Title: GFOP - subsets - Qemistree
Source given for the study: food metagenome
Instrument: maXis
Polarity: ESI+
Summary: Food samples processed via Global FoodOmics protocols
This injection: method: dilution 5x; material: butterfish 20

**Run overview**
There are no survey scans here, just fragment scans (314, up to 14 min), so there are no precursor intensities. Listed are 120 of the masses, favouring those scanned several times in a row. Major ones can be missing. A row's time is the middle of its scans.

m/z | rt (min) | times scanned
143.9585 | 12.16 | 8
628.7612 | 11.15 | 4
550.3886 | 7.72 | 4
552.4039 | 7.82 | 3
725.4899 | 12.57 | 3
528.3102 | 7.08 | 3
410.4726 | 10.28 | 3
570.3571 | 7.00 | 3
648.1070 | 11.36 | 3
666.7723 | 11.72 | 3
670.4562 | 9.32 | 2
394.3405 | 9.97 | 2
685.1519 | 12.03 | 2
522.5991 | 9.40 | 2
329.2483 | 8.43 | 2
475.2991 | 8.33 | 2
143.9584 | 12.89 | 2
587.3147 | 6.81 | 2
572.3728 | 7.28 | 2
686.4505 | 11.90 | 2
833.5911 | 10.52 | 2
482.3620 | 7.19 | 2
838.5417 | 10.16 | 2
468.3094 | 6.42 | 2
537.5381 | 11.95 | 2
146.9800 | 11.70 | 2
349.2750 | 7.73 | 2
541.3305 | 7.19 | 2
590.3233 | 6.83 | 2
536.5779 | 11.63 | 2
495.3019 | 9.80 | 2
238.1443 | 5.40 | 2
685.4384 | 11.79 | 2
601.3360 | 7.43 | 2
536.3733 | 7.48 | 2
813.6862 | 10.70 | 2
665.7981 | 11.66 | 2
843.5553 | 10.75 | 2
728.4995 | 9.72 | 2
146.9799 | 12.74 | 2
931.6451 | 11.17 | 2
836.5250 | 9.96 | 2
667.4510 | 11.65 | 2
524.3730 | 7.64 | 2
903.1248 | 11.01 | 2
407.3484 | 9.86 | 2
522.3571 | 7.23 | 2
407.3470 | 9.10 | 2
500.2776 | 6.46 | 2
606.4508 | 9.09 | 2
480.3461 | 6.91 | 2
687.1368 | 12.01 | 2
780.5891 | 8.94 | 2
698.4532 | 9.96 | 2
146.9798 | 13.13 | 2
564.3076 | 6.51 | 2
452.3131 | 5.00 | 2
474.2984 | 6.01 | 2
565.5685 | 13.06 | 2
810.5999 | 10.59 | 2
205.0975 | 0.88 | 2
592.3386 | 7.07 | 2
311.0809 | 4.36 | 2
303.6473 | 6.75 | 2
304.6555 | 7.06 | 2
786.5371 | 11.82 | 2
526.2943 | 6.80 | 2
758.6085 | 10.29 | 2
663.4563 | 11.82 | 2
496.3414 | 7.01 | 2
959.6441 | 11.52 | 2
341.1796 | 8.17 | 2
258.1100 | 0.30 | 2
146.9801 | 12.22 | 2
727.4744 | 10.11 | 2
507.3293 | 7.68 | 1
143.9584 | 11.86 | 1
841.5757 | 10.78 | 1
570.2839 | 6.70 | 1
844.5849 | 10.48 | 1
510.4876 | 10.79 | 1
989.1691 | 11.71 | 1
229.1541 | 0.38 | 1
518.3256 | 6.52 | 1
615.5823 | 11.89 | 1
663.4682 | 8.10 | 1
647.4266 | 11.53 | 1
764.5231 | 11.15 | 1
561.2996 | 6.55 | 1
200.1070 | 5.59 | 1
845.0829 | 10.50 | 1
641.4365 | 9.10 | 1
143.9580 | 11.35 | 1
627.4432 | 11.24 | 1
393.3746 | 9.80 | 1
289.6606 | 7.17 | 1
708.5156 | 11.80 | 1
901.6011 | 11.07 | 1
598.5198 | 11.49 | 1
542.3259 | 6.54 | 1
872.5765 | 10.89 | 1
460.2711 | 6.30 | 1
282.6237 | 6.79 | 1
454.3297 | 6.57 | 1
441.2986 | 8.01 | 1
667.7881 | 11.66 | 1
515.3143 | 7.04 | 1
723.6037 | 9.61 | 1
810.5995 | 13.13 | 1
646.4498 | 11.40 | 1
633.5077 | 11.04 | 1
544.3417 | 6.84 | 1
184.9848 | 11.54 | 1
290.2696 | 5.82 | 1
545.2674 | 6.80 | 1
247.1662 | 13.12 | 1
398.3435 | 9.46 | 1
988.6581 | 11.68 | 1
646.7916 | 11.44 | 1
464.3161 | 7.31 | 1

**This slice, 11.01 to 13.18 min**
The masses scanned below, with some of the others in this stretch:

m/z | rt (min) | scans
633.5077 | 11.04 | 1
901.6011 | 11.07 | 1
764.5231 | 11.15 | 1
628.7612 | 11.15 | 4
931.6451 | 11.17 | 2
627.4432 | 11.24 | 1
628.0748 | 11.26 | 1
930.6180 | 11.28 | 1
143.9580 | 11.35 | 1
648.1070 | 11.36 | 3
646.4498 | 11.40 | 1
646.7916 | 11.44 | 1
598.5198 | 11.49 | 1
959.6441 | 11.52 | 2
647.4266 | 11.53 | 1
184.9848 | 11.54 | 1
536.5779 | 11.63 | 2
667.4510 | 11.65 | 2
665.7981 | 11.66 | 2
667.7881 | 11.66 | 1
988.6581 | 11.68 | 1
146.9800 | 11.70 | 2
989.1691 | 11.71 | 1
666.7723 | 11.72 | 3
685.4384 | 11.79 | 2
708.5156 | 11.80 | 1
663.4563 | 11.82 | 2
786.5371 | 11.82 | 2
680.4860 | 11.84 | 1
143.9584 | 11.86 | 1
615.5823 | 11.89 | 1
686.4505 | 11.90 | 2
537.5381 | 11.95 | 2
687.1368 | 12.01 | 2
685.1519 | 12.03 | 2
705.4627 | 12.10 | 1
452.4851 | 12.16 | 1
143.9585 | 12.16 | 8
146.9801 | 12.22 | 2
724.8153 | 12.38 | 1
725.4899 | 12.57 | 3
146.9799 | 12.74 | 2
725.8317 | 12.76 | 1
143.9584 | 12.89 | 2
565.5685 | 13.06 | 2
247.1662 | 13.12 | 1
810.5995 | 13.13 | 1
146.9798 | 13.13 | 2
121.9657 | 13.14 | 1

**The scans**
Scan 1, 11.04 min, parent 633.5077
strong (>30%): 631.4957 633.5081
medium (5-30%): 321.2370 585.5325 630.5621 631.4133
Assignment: Ion formula probably C37H70NaO6+. A better scan would help confirm this.

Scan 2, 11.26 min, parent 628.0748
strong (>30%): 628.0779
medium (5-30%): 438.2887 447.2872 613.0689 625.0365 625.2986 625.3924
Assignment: Reads as inorganic or metal-containing ion. A better scan would help confirm this. Confidence 0.56.

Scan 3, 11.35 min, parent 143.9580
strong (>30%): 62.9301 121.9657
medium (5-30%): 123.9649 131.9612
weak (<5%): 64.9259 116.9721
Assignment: Reads as inorganic or metal-containing ion. Confidence 0.80.

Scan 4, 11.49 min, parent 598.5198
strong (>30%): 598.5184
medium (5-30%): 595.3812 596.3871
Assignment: The ion is C37H69NNaO3+. Another ion of the same compound would help confirm this.

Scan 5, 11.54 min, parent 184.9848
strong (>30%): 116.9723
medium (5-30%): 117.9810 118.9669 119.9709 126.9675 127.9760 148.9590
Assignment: Reads as inorganic or metal-containing ion. Confidence 0.80.

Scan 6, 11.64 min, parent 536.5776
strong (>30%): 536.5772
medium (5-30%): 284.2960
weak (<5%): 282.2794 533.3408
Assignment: Ion formula probably C36H74NO+. Confidence 0.90.
Annotated peaks:
  282.2794 = C18H36NO+
  284.2960 = C18H38NO+
  536.5772 = C36H74NO+ precursor
Structure candidates for C36H73NO [M+H]+, most likely first:
  0.33 N-octadecyloctadecanamide, CCCCCCCCCCCCCCCCCCNC(=O)CCCCCCCCCCCCCCCCC
  0.21 16-methyl-N-(16-methylheptadecyl)heptadecanamide, CC(C)CCCCCCCCCCCCCCCNC(=O)CCCCCCCCCCCCCCC(C)C
  0.07 N-octadecan-3-yloctadecanamide, CCCCCCCCCCCCCCCCCC(=O)NC(CC)CCCCCCCCCCCCCCC
  0.39 other

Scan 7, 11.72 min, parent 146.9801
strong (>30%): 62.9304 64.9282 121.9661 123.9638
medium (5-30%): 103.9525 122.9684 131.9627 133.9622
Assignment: Reads as inorganic or metal-containing ion. Confidence 0.80.

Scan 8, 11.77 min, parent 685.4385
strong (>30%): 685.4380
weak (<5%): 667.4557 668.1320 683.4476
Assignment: The ion is C42H63NaO4P+. Another ion of the same compound would help confirm this.

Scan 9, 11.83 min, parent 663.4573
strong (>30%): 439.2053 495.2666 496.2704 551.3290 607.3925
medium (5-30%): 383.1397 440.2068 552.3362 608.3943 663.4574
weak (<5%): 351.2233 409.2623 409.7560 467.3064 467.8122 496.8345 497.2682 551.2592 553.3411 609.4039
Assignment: Neutral formula C42H63O4P ([M+H]+); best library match Tris(2,4-di-tert-butylphenyl)phosphate, SMILES CC(C)(C)c1ccc(OP(=O)(Oc2ccc(C(C)(C)C)cc2C(C)(C)C)Oc2ccc(C(C)(C)C)cc2C(C)(C)C)c(C(C)(C)C)c1.
Annotated peaks:
  383.1397 = C22H24O4P+
  439.2053 = C26H32O4P+
  495.2666 = C30H40O4P+ loss of C12H24
  551.3290 = C34H48O4P+ loss of C8H16
  552.3362 = C34H49O4P+•
  607.3925 = C38H56O4P+ loss of C4H8
  609.4039 = C38H58O4P+ loss of C4H6
  663.4574 = C42H64O4P+ precursor

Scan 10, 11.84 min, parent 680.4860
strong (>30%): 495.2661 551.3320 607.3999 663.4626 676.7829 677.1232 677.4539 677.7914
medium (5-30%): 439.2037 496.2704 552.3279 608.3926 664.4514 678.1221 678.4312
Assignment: Elutes with scan 9, and together they fit one molecule, C42H63O4P, as [M+H]+ there and [M+NH4]+ here. That would make the ion C42H67NO4P+.

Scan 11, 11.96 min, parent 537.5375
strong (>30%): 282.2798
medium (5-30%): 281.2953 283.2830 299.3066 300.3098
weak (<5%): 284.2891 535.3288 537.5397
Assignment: Tentatively N-[2-(hexadecanoylamino)ethyl]hexadecanamide, CCCCCCCCCCCCCCCC(=O)NCCNC(=O)CCCCCCCCCCCCCCC or a related isomer (C34H68N2O2, [M+H]+). Confidence 0.68. Likely class: Fatty Acyls.
Annotated peaks:
  281.2953 = C18H37N2+
  282.2798 = C18H36NO+
  299.3066 = C18H39N2O+
  537.5397 = C34H69N2O2+ precursor

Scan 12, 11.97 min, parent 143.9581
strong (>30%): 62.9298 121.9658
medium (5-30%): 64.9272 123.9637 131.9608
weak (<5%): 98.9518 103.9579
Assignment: Reads as inorganic or metal-containing ion. Confidence 0.80.

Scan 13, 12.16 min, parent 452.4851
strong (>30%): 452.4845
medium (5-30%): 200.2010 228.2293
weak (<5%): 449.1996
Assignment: Ion formula probably C30H62NO+. Confidence 0.84.
Annotated peaks:
  200.2010 = C12H26NO+
  452.4845 = C30H62NO+ precursor
Structure candidates for C30H61NO [M+H]+, most likely first:
  0.40 N-octadecyldodecanamide, CCCCCCCCCCCCCCCCCCNC(=O)CCCCCCCCCCC
  0.11 N-hexadecyltetradecanamide, CCCCCCCCCCCCCCCCNC(=O)CCCCCCCCCCCCC
  0.04 2-decyl-3-methylnonadecanamide, CCCCCCCCCCCCCCCCC(C)C(CCCCCCCCCC)C(N)=O
  0.45 other

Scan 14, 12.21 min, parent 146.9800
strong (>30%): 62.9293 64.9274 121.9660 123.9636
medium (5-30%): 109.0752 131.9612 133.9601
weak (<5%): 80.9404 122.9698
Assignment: Reads as inorganic or metal-containing ion. Confidence 0.80.

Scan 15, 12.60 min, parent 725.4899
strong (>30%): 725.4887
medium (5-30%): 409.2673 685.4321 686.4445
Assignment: Ion formula probably C39H73NaO8P+. The selected precursor is its M+2 isotope peak.

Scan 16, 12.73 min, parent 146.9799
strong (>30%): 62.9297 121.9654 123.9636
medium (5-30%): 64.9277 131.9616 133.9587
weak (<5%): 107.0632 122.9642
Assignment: Reads as inorganic or metal-containing ion. Confidence 0.80.

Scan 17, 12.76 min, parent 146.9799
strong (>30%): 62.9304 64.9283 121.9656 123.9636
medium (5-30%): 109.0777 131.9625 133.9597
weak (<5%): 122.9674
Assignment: Reads as inorganic or metal-containing ion. Confidence 0.80.

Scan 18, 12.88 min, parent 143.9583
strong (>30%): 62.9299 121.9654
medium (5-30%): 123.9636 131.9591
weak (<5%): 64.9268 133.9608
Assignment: Reads as inorganic or metal-containing ion. Confidence 0.80.

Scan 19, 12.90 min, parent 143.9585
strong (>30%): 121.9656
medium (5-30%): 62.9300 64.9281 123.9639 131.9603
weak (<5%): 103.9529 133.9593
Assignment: Reads as inorganic or metal-containing ion. Confidence 0.80.

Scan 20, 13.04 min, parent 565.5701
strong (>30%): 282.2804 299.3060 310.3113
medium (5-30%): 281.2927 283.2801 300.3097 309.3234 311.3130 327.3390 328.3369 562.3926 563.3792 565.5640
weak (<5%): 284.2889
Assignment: Tentatively N-[2-(hexadecanoylamino)ethyl]octadecanamide, CCCCCCCCCCCCCCCCCC(=O)NCCNC(=O)CCCCCCCCCCCCCCC or a related isomer (C36H72N2O2, [M+H]+). A better scan would help confirm this. Confidence 0.69.
Annotated peaks:
  282.2804 = C18H36NO+
  299.3060 = C18H39N2O+
  310.3113 = C20H40NO+
  565.5640 = C36H73N2O2+ precursor

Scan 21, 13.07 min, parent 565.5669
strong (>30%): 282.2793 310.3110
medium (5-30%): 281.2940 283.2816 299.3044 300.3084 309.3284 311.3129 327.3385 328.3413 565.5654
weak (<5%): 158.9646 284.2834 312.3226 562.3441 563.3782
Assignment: Tentatively N-[2-(hexadecanoylamino)ethyl]octadecanamide, CCCCCCCCCCCCCCCCCC(=O)NCCNC(=O)CCCCCCCCCCCCCCC or a related isomer (C36H72N2O2, [M+H]+). Confidence 0.63. Likely class: Fatty Acyls.
Annotated peaks:
  281.2940 = C18H37N2+
  282.2793 = C18H36NO+
  299.3044 = C18H39N2O+
  310.3110 = C20H40NO+
  327.3385 = C20H43N2O+
  565.5654 = C36H73N2O2+ precursor

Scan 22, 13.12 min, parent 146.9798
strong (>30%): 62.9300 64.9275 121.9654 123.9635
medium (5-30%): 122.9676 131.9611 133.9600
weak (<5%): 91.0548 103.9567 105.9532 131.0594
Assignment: Reads as inorganic or metal-containing ion. Confidence 0.80.

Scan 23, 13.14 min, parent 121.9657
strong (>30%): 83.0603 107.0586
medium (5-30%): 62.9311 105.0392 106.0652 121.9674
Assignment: Reads as inorganic or metal-containing ion. A better scan would help confirm this. Confidence 0.72.

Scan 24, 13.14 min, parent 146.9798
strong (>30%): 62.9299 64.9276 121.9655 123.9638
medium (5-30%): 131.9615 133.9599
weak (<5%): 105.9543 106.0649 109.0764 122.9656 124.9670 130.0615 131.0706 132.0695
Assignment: Reads as inorganic or metal-containing ion. Confidence 0.80.

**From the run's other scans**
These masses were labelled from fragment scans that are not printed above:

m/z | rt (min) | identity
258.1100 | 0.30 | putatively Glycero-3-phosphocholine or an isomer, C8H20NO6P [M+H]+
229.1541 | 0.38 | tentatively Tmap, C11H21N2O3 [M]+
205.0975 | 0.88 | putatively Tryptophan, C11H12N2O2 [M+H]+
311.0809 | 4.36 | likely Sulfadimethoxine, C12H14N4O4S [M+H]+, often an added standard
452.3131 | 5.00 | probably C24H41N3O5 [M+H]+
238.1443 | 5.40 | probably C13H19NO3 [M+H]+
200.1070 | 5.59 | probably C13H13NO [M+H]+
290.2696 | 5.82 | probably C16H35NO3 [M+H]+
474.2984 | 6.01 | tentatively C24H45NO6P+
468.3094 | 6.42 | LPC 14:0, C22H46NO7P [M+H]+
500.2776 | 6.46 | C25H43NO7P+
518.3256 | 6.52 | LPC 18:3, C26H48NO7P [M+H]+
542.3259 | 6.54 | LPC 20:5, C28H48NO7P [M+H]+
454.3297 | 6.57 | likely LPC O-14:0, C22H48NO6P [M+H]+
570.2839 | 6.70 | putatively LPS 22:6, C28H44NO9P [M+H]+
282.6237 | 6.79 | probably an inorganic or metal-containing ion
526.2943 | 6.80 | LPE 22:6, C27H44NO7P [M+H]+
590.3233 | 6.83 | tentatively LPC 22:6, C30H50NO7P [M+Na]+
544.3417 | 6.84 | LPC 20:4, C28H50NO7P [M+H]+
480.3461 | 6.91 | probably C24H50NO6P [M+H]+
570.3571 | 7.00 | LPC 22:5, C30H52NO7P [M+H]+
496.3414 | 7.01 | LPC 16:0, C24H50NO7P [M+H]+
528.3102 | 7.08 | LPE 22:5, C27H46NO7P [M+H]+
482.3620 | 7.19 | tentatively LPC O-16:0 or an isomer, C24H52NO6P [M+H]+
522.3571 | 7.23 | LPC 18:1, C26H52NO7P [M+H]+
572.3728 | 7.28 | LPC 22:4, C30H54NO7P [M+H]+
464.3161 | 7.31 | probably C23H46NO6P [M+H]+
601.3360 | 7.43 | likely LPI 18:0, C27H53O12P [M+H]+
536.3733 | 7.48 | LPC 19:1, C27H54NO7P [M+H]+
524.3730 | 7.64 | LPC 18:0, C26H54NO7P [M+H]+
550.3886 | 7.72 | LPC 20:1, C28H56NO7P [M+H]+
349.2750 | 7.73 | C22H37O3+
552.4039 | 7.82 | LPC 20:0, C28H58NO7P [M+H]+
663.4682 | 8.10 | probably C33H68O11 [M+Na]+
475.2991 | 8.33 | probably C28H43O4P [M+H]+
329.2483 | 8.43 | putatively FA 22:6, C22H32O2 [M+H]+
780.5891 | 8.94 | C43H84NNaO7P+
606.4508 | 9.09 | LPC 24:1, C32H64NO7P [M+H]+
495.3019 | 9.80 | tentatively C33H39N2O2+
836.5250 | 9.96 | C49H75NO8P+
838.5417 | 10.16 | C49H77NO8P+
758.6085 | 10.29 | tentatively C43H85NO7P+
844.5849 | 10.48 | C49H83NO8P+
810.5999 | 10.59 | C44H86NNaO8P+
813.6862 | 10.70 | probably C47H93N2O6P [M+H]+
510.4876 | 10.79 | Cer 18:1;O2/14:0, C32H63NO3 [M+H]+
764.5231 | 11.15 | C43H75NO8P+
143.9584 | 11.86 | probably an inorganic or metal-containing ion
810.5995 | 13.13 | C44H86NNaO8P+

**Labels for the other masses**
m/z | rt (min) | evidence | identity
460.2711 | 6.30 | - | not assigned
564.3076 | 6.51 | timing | probably [M+Na]+ of the molecule that gives 542.3259 (LPC 20:5)
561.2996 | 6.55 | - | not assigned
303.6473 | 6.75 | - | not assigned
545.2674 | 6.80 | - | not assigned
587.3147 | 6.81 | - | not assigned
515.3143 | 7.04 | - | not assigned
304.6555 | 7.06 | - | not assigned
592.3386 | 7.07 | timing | probably [M+Na]+ of the molecule that gives 570.3571 (LPC 22:5)
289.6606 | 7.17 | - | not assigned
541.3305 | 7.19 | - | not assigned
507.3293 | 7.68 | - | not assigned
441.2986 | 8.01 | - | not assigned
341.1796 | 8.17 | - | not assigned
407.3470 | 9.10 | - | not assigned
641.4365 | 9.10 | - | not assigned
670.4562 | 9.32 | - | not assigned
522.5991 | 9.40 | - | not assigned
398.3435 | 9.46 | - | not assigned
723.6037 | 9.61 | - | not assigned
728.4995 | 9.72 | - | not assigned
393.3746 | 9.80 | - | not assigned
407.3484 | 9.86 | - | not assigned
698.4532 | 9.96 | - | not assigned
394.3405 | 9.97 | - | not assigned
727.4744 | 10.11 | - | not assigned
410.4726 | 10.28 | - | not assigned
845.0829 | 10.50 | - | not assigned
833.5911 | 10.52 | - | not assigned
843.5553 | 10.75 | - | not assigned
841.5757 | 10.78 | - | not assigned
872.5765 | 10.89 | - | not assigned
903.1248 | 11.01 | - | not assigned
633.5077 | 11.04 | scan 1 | tentatively C37H70NaO6+
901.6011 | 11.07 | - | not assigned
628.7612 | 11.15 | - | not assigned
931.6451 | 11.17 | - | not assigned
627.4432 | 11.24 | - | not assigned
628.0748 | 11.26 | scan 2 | probably an inorganic or metal-containing ion
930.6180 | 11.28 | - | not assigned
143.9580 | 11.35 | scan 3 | probably an inorganic or metal-containing ion
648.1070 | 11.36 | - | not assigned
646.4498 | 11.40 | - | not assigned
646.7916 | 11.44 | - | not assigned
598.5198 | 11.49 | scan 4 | probably C37H69NNaO3+
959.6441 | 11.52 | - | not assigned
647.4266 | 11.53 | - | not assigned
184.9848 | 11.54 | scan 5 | probably an inorganic or metal-containing ion
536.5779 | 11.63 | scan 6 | tentatively C36H74NO+
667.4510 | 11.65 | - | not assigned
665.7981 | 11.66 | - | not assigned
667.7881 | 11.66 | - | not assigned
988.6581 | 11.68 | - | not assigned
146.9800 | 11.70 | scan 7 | probably an inorganic or metal-containing ion
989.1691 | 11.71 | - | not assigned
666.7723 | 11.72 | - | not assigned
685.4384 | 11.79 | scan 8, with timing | probably [M+Na]+ of the molecule that gives 663.4563 (putatively Tris(2,4-di-tert-butylphenyl)phosphate), usually a lab contaminant
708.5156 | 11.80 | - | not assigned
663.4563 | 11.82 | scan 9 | putatively Tris(2,4-di-tert-butylphenyl)phosphate, C42H63O4P [M+H]+, usually a lab contaminant
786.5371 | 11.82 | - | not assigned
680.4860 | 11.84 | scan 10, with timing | probably [M+NH4]+ of the molecule that gives 663.4563 (putatively Tris(2,4-di-tert-butylphenyl)phosphate), usually a lab contaminant
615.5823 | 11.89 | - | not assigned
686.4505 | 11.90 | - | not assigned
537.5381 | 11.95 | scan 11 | tentatively N-[2-(hexadecanoylamino)ethyl]hexadecanamide or an isomer, C34H68N2O2 [M+H]+, usually a lab contaminant
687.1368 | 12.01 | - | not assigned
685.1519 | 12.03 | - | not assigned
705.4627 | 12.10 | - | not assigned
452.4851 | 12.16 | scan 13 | tentatively C30H62NO+
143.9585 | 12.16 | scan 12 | probably an inorganic or metal-containing ion
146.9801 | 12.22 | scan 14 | probably an inorganic or metal-containing ion
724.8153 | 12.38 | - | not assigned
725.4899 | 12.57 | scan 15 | perhaps an isotope peak of C39H73NaO8P+
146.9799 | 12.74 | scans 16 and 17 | probably an inorganic or metal-containing ion
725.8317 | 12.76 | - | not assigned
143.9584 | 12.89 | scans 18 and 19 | probably an inorganic or metal-containing ion
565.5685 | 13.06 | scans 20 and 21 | tentatively N-[2-(hexadecanoylamino)ethyl]octadecanamide or an isomer, C36H72N2O2 [M+H]+, usually a lab contaminant
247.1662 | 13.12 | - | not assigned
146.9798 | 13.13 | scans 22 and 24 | probably an inorganic or metal-containing ion
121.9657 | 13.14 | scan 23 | probably an inorganic or metal-containing ion

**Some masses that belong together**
- At 6.54 min, 2 masses probably come from one molecule, LPC 20:5 (C28H48NO7P): 542.3259 [M+H]+ and 564.3076 [M+Na]+.
- At 7.00 min, 2 masses probably come from one molecule, LPC 22:5 (C30H52NO7P): 570.3571 [M+H]+ and 592.3386 [M+Na]+.
- At 11.82 min, 3 masses probably come from one molecule, putatively Tris(2,4-di-tert-butylphenyl)phosphate (C42H63O4P), usually a lab contaminant: 663.4563 [M+H]+, 685.4384 [M+Na]+ and 680.4860 [M+NH4]+.